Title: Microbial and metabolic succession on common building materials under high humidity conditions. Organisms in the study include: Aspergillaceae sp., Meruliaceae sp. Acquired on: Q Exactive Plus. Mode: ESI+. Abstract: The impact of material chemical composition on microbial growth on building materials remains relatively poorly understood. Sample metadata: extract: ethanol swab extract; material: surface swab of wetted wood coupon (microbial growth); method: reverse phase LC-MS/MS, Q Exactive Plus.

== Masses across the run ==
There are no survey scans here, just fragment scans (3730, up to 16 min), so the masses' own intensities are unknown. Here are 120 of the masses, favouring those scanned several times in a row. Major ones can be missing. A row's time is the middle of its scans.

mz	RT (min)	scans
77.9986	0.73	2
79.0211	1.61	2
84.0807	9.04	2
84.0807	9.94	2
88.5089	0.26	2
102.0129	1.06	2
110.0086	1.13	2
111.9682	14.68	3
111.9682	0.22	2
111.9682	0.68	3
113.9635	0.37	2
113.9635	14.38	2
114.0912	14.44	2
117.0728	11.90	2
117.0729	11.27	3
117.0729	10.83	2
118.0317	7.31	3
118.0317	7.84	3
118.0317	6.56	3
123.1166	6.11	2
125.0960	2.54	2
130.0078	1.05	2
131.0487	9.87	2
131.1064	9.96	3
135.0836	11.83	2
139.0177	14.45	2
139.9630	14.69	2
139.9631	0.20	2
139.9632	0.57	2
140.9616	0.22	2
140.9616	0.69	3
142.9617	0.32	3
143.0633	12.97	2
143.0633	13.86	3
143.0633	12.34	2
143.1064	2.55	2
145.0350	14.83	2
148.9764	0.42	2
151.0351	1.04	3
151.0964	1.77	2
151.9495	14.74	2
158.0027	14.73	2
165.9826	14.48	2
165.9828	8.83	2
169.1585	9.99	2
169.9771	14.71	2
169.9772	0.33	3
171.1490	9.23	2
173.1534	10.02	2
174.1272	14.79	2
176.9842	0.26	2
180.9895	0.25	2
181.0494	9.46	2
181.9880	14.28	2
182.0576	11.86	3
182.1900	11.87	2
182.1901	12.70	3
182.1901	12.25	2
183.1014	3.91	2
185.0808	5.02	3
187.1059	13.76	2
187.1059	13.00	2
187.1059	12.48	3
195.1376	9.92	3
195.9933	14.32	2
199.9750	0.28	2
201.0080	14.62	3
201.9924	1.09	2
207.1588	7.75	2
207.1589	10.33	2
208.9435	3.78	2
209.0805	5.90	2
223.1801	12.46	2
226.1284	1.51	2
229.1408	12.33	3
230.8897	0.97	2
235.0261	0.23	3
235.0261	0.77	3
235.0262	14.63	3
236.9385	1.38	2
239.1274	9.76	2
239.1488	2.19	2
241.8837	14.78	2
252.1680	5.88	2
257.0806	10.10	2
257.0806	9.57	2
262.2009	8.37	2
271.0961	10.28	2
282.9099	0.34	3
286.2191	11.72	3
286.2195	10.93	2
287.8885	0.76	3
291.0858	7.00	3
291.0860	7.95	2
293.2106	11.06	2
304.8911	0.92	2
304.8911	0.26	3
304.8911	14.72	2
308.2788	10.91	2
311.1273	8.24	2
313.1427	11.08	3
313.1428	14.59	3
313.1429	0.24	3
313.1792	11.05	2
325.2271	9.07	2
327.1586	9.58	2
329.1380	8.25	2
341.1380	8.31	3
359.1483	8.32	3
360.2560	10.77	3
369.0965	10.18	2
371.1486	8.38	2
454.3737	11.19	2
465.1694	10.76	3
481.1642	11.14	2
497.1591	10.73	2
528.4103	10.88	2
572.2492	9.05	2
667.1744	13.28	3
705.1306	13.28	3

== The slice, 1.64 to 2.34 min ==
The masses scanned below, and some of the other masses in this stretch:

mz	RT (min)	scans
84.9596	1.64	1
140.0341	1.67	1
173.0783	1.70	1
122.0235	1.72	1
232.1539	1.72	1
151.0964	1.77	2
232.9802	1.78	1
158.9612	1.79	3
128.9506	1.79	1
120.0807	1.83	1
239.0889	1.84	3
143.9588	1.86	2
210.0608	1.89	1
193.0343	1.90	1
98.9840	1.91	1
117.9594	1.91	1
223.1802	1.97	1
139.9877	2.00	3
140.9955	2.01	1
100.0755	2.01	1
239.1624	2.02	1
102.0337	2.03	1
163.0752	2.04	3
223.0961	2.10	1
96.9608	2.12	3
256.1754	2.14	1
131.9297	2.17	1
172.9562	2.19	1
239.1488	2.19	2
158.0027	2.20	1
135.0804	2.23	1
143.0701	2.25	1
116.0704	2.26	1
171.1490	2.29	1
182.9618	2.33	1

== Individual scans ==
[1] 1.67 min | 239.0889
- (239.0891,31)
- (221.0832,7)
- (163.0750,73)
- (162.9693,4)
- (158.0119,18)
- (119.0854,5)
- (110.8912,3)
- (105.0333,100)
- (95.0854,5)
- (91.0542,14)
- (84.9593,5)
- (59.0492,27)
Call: Tentatively Lactone G (AA-DEG), O=C1CCCCC(=O)OCCOCCO1 (C10H16O5, [M+Na]+). This ion alone may not settle the call.
Annotated peaks: m/z 59.0492 C3H7O+ | m/z 91.0542 C7H7+ | m/z 95.0854 C7H11+ | m/z 105.0333 C7H5O+ | m/z 119.0854 C9H11+ | m/z 163.0750 C10H11O2+ | m/z 239.0891 precursor

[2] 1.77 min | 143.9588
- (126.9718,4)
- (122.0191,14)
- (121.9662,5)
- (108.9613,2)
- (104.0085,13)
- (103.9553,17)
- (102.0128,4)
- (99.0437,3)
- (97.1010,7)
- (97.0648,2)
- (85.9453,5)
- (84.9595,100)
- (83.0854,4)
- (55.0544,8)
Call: Not annotated.

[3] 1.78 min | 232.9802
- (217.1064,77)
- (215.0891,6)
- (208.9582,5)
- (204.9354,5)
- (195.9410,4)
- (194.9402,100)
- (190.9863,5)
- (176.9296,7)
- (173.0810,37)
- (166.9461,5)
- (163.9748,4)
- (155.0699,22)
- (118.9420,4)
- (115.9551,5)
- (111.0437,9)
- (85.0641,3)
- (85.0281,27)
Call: Unknown.

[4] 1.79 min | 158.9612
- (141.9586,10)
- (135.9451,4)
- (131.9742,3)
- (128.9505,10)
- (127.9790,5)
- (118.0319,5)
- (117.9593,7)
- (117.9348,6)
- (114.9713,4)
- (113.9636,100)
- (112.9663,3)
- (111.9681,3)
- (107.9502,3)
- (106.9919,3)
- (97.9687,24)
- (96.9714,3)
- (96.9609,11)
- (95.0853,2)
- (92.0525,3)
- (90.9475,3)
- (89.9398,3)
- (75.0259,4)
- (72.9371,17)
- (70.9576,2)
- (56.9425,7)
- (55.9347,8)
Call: Likely inorganic or metal-containing ion.

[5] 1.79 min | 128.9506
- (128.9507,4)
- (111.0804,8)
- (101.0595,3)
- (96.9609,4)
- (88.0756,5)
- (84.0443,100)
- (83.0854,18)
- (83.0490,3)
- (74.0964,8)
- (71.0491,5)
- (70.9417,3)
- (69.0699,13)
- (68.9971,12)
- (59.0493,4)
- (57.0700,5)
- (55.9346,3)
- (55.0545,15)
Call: Ion formula probably C2H3Cl2O2+. This spectrum alone may not be enough to confirm it. Some main peaks are unassigned, so the spectrum may be mixed.

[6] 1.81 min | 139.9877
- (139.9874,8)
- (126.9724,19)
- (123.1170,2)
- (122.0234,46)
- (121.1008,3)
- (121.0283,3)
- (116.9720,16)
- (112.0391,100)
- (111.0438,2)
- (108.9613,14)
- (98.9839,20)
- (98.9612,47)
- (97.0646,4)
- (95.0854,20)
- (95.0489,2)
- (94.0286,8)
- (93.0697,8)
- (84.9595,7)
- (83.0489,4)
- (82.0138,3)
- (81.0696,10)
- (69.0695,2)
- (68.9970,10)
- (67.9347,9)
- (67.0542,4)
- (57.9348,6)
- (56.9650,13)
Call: Likely inorganic or metal-containing ion. This scan alone may not settle the call.

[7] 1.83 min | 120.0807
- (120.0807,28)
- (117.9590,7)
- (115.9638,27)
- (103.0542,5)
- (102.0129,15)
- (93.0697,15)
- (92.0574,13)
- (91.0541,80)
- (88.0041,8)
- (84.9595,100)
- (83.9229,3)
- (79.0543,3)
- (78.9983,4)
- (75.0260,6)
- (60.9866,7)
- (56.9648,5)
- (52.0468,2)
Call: Composition C8H10N+; not identified further. Some main peaks are unassigned, so the spectrum may be mixed.

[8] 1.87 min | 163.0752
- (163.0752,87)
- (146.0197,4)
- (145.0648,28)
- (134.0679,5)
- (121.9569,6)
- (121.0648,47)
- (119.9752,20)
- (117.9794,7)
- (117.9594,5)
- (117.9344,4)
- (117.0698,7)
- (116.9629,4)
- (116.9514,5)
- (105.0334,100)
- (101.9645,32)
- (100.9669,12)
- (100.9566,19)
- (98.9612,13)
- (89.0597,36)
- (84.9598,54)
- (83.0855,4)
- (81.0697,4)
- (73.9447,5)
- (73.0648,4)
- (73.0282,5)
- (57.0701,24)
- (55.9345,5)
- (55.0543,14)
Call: Likely formula C10H10O2 ([M+H]+, ion C10H11O2+).

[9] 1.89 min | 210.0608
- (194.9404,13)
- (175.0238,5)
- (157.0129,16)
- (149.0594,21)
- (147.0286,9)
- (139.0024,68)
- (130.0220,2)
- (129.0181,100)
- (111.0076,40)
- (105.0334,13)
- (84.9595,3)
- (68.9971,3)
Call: Likely Citric acid, O=C(O)CC(O)(CC(=O)O)C(=O)O (C6H8O7, [M+NH4]+). Likely class: Carboxylic acids and derivatives.
Candidates for C6H8O7 [M+NH4]+, with the chance of each: Citric acid, O=C(O)CC(O)(CC(=O)O)C(=O)O 0.82 | none of these 0.18
Annotated peaks: m/z 111.0076 C5H3O3+ | m/z 129.0181 C5H5O4+ | m/z 147.0286 C5H7O5+ (loss of CH5NO2) | m/z 157.0129 C6H5O5+ (loss of 2 H2O + NH3) | m/z 175.0238 C6H7O6+ (loss of H2O + NH3)

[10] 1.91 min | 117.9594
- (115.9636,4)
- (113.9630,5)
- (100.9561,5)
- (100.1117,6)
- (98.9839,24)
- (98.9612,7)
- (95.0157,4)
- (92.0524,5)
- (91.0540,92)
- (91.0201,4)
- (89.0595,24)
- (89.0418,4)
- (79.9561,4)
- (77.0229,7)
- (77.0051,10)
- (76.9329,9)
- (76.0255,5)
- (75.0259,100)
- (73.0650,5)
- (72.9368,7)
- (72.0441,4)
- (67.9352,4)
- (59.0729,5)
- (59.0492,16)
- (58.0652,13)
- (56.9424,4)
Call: Not annotated.

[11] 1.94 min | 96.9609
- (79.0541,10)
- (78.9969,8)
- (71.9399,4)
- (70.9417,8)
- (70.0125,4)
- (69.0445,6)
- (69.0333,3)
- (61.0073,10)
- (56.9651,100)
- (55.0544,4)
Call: Not annotated.

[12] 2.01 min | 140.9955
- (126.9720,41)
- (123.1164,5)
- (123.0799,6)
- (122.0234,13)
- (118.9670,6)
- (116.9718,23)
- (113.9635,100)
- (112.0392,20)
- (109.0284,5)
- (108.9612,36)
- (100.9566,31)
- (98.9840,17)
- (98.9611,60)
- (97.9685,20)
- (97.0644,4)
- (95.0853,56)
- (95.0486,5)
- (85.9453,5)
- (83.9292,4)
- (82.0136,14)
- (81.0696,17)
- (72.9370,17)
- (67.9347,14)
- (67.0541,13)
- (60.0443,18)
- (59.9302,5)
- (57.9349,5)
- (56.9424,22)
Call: Likely inorganic or metal-containing ion.

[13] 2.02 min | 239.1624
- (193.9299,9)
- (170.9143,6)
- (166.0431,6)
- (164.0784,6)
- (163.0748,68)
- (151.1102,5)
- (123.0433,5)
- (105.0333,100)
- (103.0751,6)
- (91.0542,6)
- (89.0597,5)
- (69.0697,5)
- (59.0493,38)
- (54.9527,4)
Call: By mass alone: 103.0751 C5H11O2+, 91.0542 C7H7+, 69.0697 C5H9+, 59.0493 C3H7O+.

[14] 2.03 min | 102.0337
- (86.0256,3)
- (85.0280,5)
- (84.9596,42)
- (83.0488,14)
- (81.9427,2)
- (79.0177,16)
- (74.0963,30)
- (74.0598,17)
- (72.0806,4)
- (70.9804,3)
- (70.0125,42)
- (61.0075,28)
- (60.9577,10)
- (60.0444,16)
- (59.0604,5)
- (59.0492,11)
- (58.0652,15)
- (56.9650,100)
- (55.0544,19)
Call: Unassigned.

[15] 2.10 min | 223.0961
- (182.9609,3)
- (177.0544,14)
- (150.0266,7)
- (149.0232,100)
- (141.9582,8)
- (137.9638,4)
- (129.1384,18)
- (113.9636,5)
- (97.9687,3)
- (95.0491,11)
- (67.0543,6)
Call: Likely Diethyl phthalate, CCOC(=O)c1ccccc1C(=O)OCC (C12H14O4, [M+H]+).
Candidates for C12H14O4 [M+H]+, with the chance of each: Diethyl phthalate, CCOC(=O)c1ccccc1C(=O)OCC 0.78 | none of these 0.22
Annotated peaks: m/z 67.0543 C5H7+ | m/z 95.0491 C6H7O+ | m/z 149.0232 C8H5O3+ (loss of C4H10O) | m/z 177.0544 C10H9O3+ (loss of C2H6O)

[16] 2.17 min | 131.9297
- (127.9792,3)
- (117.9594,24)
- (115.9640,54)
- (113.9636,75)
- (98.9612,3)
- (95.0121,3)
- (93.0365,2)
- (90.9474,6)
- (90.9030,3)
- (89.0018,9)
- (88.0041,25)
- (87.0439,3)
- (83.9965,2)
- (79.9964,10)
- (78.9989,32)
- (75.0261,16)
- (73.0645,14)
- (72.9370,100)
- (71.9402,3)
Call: Likely inorganic or metal-containing ion.

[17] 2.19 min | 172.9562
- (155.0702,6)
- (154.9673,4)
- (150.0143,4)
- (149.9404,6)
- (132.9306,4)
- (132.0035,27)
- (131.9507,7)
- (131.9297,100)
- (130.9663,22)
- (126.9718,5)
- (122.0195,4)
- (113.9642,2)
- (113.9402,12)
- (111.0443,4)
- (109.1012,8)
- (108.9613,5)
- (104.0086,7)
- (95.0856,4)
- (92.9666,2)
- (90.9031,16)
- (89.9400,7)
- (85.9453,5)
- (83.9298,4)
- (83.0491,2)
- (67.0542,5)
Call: Likely inorganic or metal-containing ion.

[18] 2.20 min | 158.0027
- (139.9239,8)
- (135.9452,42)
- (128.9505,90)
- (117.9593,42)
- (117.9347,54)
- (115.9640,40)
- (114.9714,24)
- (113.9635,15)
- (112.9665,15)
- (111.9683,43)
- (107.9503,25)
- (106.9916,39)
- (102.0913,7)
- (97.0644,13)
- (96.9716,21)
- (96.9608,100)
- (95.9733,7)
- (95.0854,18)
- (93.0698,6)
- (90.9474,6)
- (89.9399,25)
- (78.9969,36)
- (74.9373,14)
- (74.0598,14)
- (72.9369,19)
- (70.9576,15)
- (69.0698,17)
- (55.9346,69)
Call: Likely inorganic or metal-containing ion.

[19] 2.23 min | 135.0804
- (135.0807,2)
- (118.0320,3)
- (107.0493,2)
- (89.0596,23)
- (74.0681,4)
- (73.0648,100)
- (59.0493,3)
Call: Composition C9H11O+; not identified further.

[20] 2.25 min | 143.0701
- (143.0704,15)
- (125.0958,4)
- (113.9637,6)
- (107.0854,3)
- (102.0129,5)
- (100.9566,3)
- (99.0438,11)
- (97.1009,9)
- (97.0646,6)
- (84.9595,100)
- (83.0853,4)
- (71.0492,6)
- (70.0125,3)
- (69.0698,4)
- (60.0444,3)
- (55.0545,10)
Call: Ion formula probably C7H11O3+. This spectrum alone may not be enough to confirm it. Some main peaks are unassigned, so the spectrum may be mixed.

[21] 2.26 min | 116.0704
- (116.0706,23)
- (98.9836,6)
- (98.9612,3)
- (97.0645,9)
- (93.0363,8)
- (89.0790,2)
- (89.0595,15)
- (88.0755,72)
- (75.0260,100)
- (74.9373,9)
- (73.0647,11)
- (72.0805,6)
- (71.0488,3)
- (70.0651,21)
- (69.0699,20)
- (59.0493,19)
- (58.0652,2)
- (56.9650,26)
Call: Likely formula C5H9NO2 ([M+H]+, ion C5H10NO2+).

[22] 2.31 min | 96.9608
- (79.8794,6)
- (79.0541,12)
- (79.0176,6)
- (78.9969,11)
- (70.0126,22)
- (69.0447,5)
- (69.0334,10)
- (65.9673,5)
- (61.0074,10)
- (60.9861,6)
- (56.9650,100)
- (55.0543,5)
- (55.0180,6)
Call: No annotation.

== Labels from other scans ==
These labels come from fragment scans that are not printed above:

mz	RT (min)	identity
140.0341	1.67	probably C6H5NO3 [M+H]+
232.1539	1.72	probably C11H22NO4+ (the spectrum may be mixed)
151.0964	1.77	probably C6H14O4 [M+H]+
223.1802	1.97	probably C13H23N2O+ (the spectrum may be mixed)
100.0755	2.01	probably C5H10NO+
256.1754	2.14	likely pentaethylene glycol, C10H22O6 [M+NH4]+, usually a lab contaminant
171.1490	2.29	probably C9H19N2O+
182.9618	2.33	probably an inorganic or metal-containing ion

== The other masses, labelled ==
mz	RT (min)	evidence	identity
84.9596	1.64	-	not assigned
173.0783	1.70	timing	probably [M+Na]+ of the molecule that gives 151.0964 (C6H14O4)
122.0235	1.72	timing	probably [M+H-H2O]+ of the molecule that gives 140.0341 (C6H5NO3)
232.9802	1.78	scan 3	not assigned
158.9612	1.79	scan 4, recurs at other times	probably an inorganic or metal-containing ion (perhaps background, or a peak's tail)
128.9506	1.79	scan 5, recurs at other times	tentatively C2H3Cl2O2+ (the spectrum may be mixed) (perhaps background, or a peak's tail)
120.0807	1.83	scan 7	probably C8H10N+ (the spectrum may be mixed)
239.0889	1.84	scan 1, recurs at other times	tentatively Lactone G (AA-DEG), C10H16O5 [M+Na]+, usually a lab contaminant (perhaps background, or a peak's tail)
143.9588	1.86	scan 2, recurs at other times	not assigned (perhaps background, or a peak's tail)
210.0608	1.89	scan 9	likely Citric acid, C6H8O7 [M+NH4]+
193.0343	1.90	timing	probably [M+H]+ of the molecule that gives 210.0608 (likely Citric acid)
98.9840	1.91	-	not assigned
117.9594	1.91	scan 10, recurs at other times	not assigned (perhaps background, or a peak's tail)
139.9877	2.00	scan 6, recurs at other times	probably an inorganic or metal-containing ion (perhaps background, or a peak's tail)
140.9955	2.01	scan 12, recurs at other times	probably an inorganic or metal-containing ion (perhaps background, or a peak's tail)
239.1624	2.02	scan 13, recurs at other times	not assigned (perhaps background, or a peak's tail)
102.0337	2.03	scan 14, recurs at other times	not assigned (perhaps background, or a peak's tail)
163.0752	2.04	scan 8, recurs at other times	probably C10H10O2 [M+H]+ (perhaps background, or a peak's tail)
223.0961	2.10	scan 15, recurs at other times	likely Diethyl phthalate, C12H14O4 [M+H]+, usually a lab contaminant (perhaps background, or a peak's tail)
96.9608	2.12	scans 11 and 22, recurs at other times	not assigned (perhaps background, or a peak's tail)
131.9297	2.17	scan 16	probably an inorganic or metal-containing ion
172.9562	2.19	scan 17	probably an inorganic or metal-containing ion
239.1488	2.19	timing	probably [M+H]+ of the molecule that gives 256.1754 (likely pentaethylene glycol), usually a lab contaminant
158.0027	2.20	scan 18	probably an inorganic or metal-containing ion
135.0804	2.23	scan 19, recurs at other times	probably C9H11O+ (perhaps background, or a peak's tail)
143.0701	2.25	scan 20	tentatively C7H11O3+ (the spectrum may be mixed)
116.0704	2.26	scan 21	probably C5H9NO2 [M+H]+

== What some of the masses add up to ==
- At 1.67 min, 2 masses probably come from one molecule, C6H5NO3: 140.0341 [M+H]+ and 122.0235 [M+H-H2O]+.
- At 1.77 min, 2 masses probably come from one molecule, C6H14O4: 151.0964 [M+H]+ and 173.0783 [M+Na]+.
- At 1.89 min, 2 masses probably come from one molecule, likely Citric acid (C6H8O7): 210.0608 [M+NH4]+ and 193.0343 [M+H]+.
- At 2.14 min, 2 masses probably come from one molecule, likely pentaethylene glycol (C10H22O6), usually a lab contaminant: 256.1754 [M+NH4]+ and 239.1488 [M+H]+.